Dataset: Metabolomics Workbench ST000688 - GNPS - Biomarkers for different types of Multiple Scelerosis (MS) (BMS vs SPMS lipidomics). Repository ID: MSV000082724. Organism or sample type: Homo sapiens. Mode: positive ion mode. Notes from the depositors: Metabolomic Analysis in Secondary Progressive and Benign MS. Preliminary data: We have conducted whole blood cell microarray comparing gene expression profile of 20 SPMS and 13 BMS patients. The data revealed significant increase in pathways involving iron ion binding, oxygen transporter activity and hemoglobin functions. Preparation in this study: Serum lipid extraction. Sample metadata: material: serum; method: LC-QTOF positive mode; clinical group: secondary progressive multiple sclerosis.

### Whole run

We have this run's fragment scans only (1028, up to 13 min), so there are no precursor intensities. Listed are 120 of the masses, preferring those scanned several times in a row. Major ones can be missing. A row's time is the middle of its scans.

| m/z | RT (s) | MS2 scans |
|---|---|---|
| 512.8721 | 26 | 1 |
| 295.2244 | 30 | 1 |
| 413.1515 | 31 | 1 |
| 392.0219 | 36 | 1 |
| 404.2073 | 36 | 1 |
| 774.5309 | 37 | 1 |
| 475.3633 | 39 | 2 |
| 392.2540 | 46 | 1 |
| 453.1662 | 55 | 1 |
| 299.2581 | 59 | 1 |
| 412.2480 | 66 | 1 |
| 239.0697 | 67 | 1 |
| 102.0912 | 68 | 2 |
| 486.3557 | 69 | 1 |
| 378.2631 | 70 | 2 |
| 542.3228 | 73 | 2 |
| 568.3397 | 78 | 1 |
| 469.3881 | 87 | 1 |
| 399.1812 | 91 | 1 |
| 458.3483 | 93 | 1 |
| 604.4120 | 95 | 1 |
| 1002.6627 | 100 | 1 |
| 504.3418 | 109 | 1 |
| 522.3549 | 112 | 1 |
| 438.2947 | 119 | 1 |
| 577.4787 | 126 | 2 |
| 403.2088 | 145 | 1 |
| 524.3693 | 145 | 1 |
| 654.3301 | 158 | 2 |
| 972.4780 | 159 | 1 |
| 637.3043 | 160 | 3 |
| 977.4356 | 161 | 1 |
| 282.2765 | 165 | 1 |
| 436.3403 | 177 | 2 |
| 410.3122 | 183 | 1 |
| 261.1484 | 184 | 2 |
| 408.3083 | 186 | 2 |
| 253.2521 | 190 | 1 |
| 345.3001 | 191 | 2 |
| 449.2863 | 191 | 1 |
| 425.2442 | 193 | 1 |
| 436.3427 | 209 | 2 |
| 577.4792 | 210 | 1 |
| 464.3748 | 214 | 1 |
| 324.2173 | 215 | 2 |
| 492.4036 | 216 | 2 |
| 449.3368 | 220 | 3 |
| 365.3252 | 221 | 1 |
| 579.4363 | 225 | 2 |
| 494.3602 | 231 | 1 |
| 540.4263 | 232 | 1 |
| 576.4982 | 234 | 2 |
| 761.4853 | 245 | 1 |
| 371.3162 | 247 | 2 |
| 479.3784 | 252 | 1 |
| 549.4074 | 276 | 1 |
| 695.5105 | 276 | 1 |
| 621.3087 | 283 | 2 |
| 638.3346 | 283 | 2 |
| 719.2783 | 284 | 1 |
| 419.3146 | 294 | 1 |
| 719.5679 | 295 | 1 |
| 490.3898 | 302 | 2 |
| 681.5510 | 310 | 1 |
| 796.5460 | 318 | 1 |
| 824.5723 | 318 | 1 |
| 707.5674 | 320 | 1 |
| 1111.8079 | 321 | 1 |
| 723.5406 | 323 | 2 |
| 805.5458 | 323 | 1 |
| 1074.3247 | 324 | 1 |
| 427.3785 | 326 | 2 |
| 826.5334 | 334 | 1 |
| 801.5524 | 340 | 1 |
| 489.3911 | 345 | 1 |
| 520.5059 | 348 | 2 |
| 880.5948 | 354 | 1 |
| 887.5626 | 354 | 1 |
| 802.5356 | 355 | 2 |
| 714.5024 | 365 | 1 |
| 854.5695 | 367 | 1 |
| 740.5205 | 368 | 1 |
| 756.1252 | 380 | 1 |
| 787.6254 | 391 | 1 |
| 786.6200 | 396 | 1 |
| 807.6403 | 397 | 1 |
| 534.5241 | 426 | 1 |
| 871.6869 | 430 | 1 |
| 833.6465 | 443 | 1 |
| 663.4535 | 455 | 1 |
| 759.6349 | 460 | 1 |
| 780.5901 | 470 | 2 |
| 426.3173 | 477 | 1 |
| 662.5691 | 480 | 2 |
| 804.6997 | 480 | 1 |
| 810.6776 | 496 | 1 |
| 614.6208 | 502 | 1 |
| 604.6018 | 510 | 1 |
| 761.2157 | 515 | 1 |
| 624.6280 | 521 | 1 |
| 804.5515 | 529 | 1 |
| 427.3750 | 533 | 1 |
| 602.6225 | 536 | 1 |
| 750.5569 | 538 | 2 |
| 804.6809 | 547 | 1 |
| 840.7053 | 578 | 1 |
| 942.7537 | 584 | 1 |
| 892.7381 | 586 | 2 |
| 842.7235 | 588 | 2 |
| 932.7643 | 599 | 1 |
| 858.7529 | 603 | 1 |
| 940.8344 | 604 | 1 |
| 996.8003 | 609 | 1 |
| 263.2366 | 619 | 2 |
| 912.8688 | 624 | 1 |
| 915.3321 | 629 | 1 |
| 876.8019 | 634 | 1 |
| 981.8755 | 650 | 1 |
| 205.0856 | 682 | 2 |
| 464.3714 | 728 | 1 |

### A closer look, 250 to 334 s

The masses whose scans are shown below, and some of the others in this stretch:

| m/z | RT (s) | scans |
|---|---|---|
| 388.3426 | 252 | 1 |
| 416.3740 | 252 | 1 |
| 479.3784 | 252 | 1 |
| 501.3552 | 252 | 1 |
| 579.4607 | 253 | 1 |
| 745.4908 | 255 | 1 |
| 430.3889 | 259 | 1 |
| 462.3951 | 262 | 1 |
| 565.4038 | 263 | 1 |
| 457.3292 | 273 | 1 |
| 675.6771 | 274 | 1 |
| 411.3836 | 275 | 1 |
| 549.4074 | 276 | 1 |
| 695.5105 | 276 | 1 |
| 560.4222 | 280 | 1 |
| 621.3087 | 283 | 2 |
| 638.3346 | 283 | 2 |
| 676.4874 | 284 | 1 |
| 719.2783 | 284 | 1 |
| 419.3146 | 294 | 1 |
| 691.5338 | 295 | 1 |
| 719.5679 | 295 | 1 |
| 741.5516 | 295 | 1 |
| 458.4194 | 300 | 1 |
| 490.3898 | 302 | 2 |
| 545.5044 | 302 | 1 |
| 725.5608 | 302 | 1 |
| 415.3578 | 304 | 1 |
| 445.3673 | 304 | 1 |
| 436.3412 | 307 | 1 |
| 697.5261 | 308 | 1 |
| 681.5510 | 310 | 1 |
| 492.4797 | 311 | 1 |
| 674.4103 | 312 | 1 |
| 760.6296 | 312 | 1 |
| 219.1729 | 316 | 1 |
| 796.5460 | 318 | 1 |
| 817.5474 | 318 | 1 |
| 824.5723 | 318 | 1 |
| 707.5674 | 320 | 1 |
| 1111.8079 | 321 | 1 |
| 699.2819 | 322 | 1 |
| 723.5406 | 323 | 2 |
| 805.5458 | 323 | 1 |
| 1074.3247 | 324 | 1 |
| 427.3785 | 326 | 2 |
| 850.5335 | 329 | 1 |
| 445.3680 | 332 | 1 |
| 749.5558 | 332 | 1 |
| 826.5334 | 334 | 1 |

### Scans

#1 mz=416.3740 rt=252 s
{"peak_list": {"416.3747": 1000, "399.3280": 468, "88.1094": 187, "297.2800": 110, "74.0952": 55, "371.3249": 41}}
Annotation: Ion formula probably C24H50NO4+.

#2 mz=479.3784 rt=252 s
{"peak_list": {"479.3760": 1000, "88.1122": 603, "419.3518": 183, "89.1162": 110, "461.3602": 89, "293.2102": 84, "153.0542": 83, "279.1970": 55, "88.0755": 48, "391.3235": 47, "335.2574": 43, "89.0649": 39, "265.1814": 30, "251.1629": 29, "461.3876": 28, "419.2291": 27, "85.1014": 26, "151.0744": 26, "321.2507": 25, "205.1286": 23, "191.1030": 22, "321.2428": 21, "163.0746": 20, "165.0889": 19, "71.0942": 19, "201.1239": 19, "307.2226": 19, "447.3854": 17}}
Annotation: Low-mass fragments fit 88.1122 C5H14N+, 88.0755 C4H10NO+.

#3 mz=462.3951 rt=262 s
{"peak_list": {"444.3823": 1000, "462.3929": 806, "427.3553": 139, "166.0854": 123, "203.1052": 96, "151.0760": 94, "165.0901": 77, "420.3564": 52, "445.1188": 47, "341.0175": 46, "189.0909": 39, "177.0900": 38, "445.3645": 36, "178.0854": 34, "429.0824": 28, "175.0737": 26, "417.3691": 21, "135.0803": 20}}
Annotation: Ion formula probably C29H52NO3+.
Peaks:
462.3929 C29H52NO3+ precursor
444.3823 C29H50NO2+ (H2O lost)
427.3553 C29H47O2+ (H2O + NH3 lost)
203.1052 C13H15O2+
166.0854 C9H12NO2+
165.0901 C10H13O2+
151.0760 C9H11O2+

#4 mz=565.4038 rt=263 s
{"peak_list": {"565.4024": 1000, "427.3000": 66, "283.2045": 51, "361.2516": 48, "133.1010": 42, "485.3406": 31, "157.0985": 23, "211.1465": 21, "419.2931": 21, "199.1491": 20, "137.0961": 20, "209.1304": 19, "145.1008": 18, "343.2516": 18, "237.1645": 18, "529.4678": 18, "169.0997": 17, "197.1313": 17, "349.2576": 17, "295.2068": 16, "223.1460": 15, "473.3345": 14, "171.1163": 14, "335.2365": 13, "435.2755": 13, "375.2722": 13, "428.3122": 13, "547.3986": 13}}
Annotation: Composition C40H53O2+; not identified further. Likely class: Prenol lipids.
Peaks:
565.4024 C40H53O2+ precursor
485.3406 C34H45O2+ (C6H8 lost)
427.3000 C31H39O+
419.2931 C29H39O2+
361.2516 C26H33O+
335.2365 C24H31O+
295.2068 C21H27O+
283.2045 C20H27O+
237.1645 C18H21+
211.1465 C16H19+
199.1491 C15H19+
197.1313 C15H17+
171.1163 C13H15+
145.1008 C11H13+
137.0961 C9H13O+
133.1010 C10H13+

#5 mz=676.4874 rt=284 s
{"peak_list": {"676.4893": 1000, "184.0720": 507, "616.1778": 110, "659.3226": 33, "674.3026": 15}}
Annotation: phosphatidylcholine; PC 28:1; C36H70NO8P; [M+H]+.
Peaks:
676.4893 C36H71NO8P+ precursor
184.0720 C5H15NO4P+

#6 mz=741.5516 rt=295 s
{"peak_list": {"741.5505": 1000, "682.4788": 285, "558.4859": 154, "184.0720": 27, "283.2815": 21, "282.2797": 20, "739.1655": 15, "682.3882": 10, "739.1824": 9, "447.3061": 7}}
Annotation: Ion C39H79N2NaO7P+, likely [M+Na]+ of C39H79N2O7P; structure open. Likely class: Sphingolipids.
Peaks:
741.5505 C39H79N2NaO7P+ precursor
682.4788 C36H70NNaO7P+ (C3H9N lost)
282.2797 C18H36NO+

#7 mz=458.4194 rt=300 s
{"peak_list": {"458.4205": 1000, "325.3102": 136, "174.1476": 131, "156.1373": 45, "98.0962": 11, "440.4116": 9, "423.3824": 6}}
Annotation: Composition C27H56NO4+; not identified further. Likely class: Fatty Acyls.
Peaks:
458.4205 C27H56NO4+ precursor
440.4116 C27H54NO3+ (H2O lost)
423.3824 C27H51O3+ (H2O + NH3 lost)
325.3102 C21H41O2+
174.1476 C9H20NO2+
156.1373 C9H18NO+
98.0962 C6H12N+

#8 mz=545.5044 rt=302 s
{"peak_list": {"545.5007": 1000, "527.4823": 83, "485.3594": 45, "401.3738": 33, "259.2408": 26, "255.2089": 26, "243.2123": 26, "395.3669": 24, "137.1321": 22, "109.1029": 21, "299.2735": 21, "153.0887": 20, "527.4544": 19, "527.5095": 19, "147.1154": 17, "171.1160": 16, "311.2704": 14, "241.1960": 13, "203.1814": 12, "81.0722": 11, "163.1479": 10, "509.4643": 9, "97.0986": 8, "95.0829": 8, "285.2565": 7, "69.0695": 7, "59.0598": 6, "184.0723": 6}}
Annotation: Low-mass fragments fit 163.1479 C12H19+, 137.1321 C10H17+, 69.0695 C5H9+, 59.0598 C2H7N2+.

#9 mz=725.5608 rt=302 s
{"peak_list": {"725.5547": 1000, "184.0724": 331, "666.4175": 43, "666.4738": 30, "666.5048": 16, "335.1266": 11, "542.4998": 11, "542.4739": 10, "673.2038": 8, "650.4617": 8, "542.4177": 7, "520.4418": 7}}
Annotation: [M+H]+ of SM 36:4;O2, C41H77N2O6P.
Peaks:
725.5547 C41H78N2O6P+ precursor
184.0724 C5H15NO4P+

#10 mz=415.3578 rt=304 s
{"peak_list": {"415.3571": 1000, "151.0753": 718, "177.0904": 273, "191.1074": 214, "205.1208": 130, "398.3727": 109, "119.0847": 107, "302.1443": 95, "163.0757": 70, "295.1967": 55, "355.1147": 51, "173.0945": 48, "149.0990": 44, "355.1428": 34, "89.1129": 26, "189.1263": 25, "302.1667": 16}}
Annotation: Composition C28H47O2+; not identified further.
Peaks:
415.3571 C28H47O2+ precursor
205.1208 C13H17O2+
191.1074 C12H15O2+
177.0904 C11H13O2+
163.0757 C10H11O2+
151.0753 C9H11O2+
119.0847 C9H11+
Structure candidates for C28H46O2 [M+H]+, most likely first:
CC(C)=CCCC(C)CCCC(C)CCCC1(C)CCc2cc(O)c(C)c(C)c2O1, p=12%
CC(C)=CCCC(C)CCCC(C)CCCC1(C)CCc2c(C)c(O)cc(C)c2O1, p=7%
other, p=81%

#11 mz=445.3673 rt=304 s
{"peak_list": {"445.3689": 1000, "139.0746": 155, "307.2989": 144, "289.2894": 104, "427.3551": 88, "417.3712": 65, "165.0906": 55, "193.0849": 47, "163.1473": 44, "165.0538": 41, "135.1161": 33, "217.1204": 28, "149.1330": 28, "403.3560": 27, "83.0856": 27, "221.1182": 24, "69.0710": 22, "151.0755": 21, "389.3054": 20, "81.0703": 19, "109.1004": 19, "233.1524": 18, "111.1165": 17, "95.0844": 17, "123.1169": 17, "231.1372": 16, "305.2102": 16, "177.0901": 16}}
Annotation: Composition C29H49O3+; not identified further.
Peaks:
445.3689 C29H49O3+ precursor
427.3551 C29H47O2+ (H2O lost)
417.3712 C28H49O2+ (CO lost)
403.3560 C27H47O2+ (C2H2O lost)
389.3054 C25H41O3+ (C4H8 lost)
307.2989 C21H39O+
305.2102 C19H29O3+
289.2894 C21H37+
233.1524 C15H21O2+
231.1372 C15H19O2+
221.1182 C13H17O3+
193.0849 C11H13O3+
177.0901 C11H13O2+
165.0906 C10H13O2+
165.0538 C9H9O3+
163.1473 C12H19+
151.0755 C9H11O2+
149.1330 C11H17+
139.0746 C8H11O2+
135.1161 C10H15+
123.1169 C9H15+
111.1165 C8H15+
109.1004 C8H13+
95.0844 C7H11+
83.0856 C6H11+
81.0703 C6H9+

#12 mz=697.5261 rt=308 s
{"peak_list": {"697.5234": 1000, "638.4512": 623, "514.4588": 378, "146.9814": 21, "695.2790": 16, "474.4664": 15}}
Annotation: [M+Na]+ of SM 32:1;O2, C37H75N2O6P.
Peaks:
697.5234 C37H75N2NaO6P+ precursor
638.4512 C34H66NNaO6P+ (C3H9N lost)

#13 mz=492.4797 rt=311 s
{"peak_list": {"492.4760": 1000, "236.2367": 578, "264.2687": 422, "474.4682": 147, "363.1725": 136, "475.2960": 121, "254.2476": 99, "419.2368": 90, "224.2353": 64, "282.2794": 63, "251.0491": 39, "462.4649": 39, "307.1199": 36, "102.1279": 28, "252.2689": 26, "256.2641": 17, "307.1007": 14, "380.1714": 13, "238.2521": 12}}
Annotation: Composition C32H62NO2+; not identified further. Likely class: Sphingolipids.
Peaks:
492.4760 C32H62NO2+ precursor
474.4682 C32H60NO+ (H2O lost)
462.4649 C31H60NO+ (CH2O lost)
282.2794 C18H36NO+
264.2687 C18H34N+
254.2476 C16H32NO+
252.2689 C17H34N+
236.2367 C16H30N+
102.1279 C6H16N+

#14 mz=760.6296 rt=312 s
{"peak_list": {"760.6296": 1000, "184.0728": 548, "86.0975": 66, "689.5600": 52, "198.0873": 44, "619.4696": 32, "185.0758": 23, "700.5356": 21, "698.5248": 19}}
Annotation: Composition C42H87N3O6P+; not identified further.
Peaks:
760.6296 C42H87N3O6P+ precursor
689.5600 C38H78N2O6P+ (C4H9N lost)
198.0873 C8H12N3O3+
86.0975 C5H12N+

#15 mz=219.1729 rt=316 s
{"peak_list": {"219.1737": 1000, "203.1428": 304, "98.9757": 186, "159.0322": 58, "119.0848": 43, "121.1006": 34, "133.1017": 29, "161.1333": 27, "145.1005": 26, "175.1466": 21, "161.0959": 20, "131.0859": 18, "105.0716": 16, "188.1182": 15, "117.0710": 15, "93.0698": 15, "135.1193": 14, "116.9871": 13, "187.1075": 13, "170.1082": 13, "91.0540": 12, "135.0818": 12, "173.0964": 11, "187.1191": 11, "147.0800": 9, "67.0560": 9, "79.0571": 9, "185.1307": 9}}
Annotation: Composition C15H23O+; not identified further.
Peaks:
219.1737 C15H23O+ precursor
203.1428 C14H19O+ (CH4 lost)
161.1333 C12H17+ (C3H6O lost)
161.0959 C11H13O+ (C4H10 lost)
145.1005 C11H13+ (C4H10O lost)
133.1017 C10H13+ (C5H10O lost)
131.0859 C10H11+ (C5H12O lost)
121.1006 C9H13+ (C6H10O lost)
119.0848 C9H11+
93.0698 C7H9+

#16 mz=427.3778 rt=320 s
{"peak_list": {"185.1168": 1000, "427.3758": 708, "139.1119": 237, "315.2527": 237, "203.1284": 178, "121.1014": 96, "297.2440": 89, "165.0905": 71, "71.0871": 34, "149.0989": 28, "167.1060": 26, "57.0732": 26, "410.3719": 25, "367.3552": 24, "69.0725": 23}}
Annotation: Ion C26H51O4+, likely [M+H]+ of C26H50O4; structure open. Likely class: Fatty Acyls.
Peaks:
427.3758 C26H51O4+ precursor
315.2527 C18H35O4+
297.2440 C18H33O3+
203.1284 C10H19O4+
185.1168 C10H17O3+
165.0905 C10H13O2+
139.1119 C9H15O+
121.1014 C9H13+

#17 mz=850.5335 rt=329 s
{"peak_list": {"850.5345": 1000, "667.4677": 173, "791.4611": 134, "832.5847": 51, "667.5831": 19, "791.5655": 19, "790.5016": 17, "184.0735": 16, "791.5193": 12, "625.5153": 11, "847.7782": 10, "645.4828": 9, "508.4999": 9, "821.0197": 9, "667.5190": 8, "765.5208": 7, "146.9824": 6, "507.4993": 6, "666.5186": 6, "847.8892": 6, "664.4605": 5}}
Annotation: Ion C48H78NNaO8P+, likely [M+Na]+ of C48H78NO8P; structure open. Likely class: Glycerophospholipids. This scan alone may not settle the call.
Peaks:
850.5345 C48H78NNaO8P+ precursor
791.4611 C45H69NaO8P+ (C3H9N lost)

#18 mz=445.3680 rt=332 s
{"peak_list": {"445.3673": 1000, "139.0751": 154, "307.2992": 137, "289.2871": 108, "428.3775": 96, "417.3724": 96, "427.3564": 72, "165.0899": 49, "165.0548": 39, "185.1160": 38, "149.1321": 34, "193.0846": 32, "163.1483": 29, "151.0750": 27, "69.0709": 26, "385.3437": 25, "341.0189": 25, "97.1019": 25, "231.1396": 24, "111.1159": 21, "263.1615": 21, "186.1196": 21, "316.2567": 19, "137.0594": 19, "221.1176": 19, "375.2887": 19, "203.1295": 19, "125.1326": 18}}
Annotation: Ion formula probably C29H49O3+.
Peaks:
445.3673 C29H49O3+ precursor
427.3564 C29H47O2+ (H2O lost)
417.3724 C28H49O2+ (CO lost)
385.3437 C27H45O+ (C2H4O2 lost)
375.2887 C24H39O3+ (C5H10 lost)
307.2992 C21H39O+
289.2871 C21H37+
221.1176 C13H17O3+
193.0846 C11H13O3+
185.1160 C10H17O3+
165.0899 C10H13O2+
165.0548 C9H9O3+
163.1483 C12H19+
151.0750 C9H11O2+
149.1321 C11H17+
139.0751 C8H11O2+
137.0594 C8H9O2+
125.1326 C9H17+
111.1159 C8H15+
97.1019 C7H13+
69.0709 C5H9+

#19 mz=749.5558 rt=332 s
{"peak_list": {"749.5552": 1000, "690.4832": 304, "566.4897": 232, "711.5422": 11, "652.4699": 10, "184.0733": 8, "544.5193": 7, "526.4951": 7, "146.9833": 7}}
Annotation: Ion C41H79N2NaO6P+, likely [M+Na]+ of C41H79N2O6P; structure open. Likely class: Sphingolipids.
Peaks:
749.5552 C41H79N2NaO6P+ precursor
690.4832 C38H70NNaO6P+ (C3H9N lost)

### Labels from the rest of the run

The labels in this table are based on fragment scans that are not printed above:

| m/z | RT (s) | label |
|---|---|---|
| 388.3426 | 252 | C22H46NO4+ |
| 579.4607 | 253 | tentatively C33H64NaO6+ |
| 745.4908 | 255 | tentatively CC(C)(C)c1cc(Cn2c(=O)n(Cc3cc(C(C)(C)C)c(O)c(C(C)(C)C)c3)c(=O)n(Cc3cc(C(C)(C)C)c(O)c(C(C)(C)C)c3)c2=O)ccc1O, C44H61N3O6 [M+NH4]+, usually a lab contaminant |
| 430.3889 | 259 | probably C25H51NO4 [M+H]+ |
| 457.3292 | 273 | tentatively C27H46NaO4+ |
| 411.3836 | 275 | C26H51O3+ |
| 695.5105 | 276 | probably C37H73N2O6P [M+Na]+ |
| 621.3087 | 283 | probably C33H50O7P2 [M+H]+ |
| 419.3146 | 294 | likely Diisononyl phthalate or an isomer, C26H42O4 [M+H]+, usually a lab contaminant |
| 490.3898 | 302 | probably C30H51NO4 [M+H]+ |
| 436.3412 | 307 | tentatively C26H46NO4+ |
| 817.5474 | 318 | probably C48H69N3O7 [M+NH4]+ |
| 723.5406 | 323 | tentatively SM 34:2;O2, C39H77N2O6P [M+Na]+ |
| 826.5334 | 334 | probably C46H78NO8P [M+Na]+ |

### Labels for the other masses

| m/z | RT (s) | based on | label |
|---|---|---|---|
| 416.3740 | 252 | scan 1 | tentatively C24H50NO4+ |
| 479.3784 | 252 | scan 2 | unknown |
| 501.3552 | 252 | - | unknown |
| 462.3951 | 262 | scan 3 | tentatively C29H52NO3+ |
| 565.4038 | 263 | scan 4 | C40H53O2+ |
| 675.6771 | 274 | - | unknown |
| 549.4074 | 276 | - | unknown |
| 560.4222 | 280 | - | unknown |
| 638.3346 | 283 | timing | probably [M+NH4]+ of the molecule that gives 621.3087 (C33H50O7P2) |
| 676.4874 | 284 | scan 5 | PC 28:1, C36H70NO8P [M+H]+ |
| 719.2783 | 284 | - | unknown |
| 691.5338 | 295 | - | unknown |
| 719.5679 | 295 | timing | probably [M+H]+ of the molecule that gives 741.5516 (C39H79N2O7P) |
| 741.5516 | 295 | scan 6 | probably C39H79N2O7P [M+Na]+ |
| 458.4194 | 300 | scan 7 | C27H56NO4+ |
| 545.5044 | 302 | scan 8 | unknown |
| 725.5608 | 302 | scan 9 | SM 36:4;O2, C41H77N2O6P [M+H]+ |
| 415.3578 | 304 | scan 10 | C28H47O2+ |
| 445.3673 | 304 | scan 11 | C29H49O3+ |
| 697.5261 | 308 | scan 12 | SM 32:1;O2, C37H75N2O6P [M+Na]+ |
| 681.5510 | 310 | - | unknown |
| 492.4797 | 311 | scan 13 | C32H62NO2+ |
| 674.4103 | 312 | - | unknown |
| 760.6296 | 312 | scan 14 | C42H87N3O6P+ |
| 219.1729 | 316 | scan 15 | C15H23O+ |
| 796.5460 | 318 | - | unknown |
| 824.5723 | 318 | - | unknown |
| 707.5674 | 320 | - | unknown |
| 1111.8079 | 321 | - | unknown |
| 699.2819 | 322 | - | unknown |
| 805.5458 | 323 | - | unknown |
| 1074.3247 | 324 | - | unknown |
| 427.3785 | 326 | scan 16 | probably C26H50O4 [M+H]+ |
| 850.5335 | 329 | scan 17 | probably C48H78NO8P [M+Na]+ |
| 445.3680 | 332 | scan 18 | tentatively C29H49O3+ |
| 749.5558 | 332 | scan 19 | probably C41H79N2O6P [M+Na]+ |

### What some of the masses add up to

- At 283 s, 2 masses probably come from one molecule, C33H50O7P2: 621.3087 [M+H]+ and 638.3346 [M+NH4]+.
- At 295 s, 2 masses probably come from one molecule, C39H79N2O7P: 741.5516 [M+Na]+ and 719.5679 [M+H]+.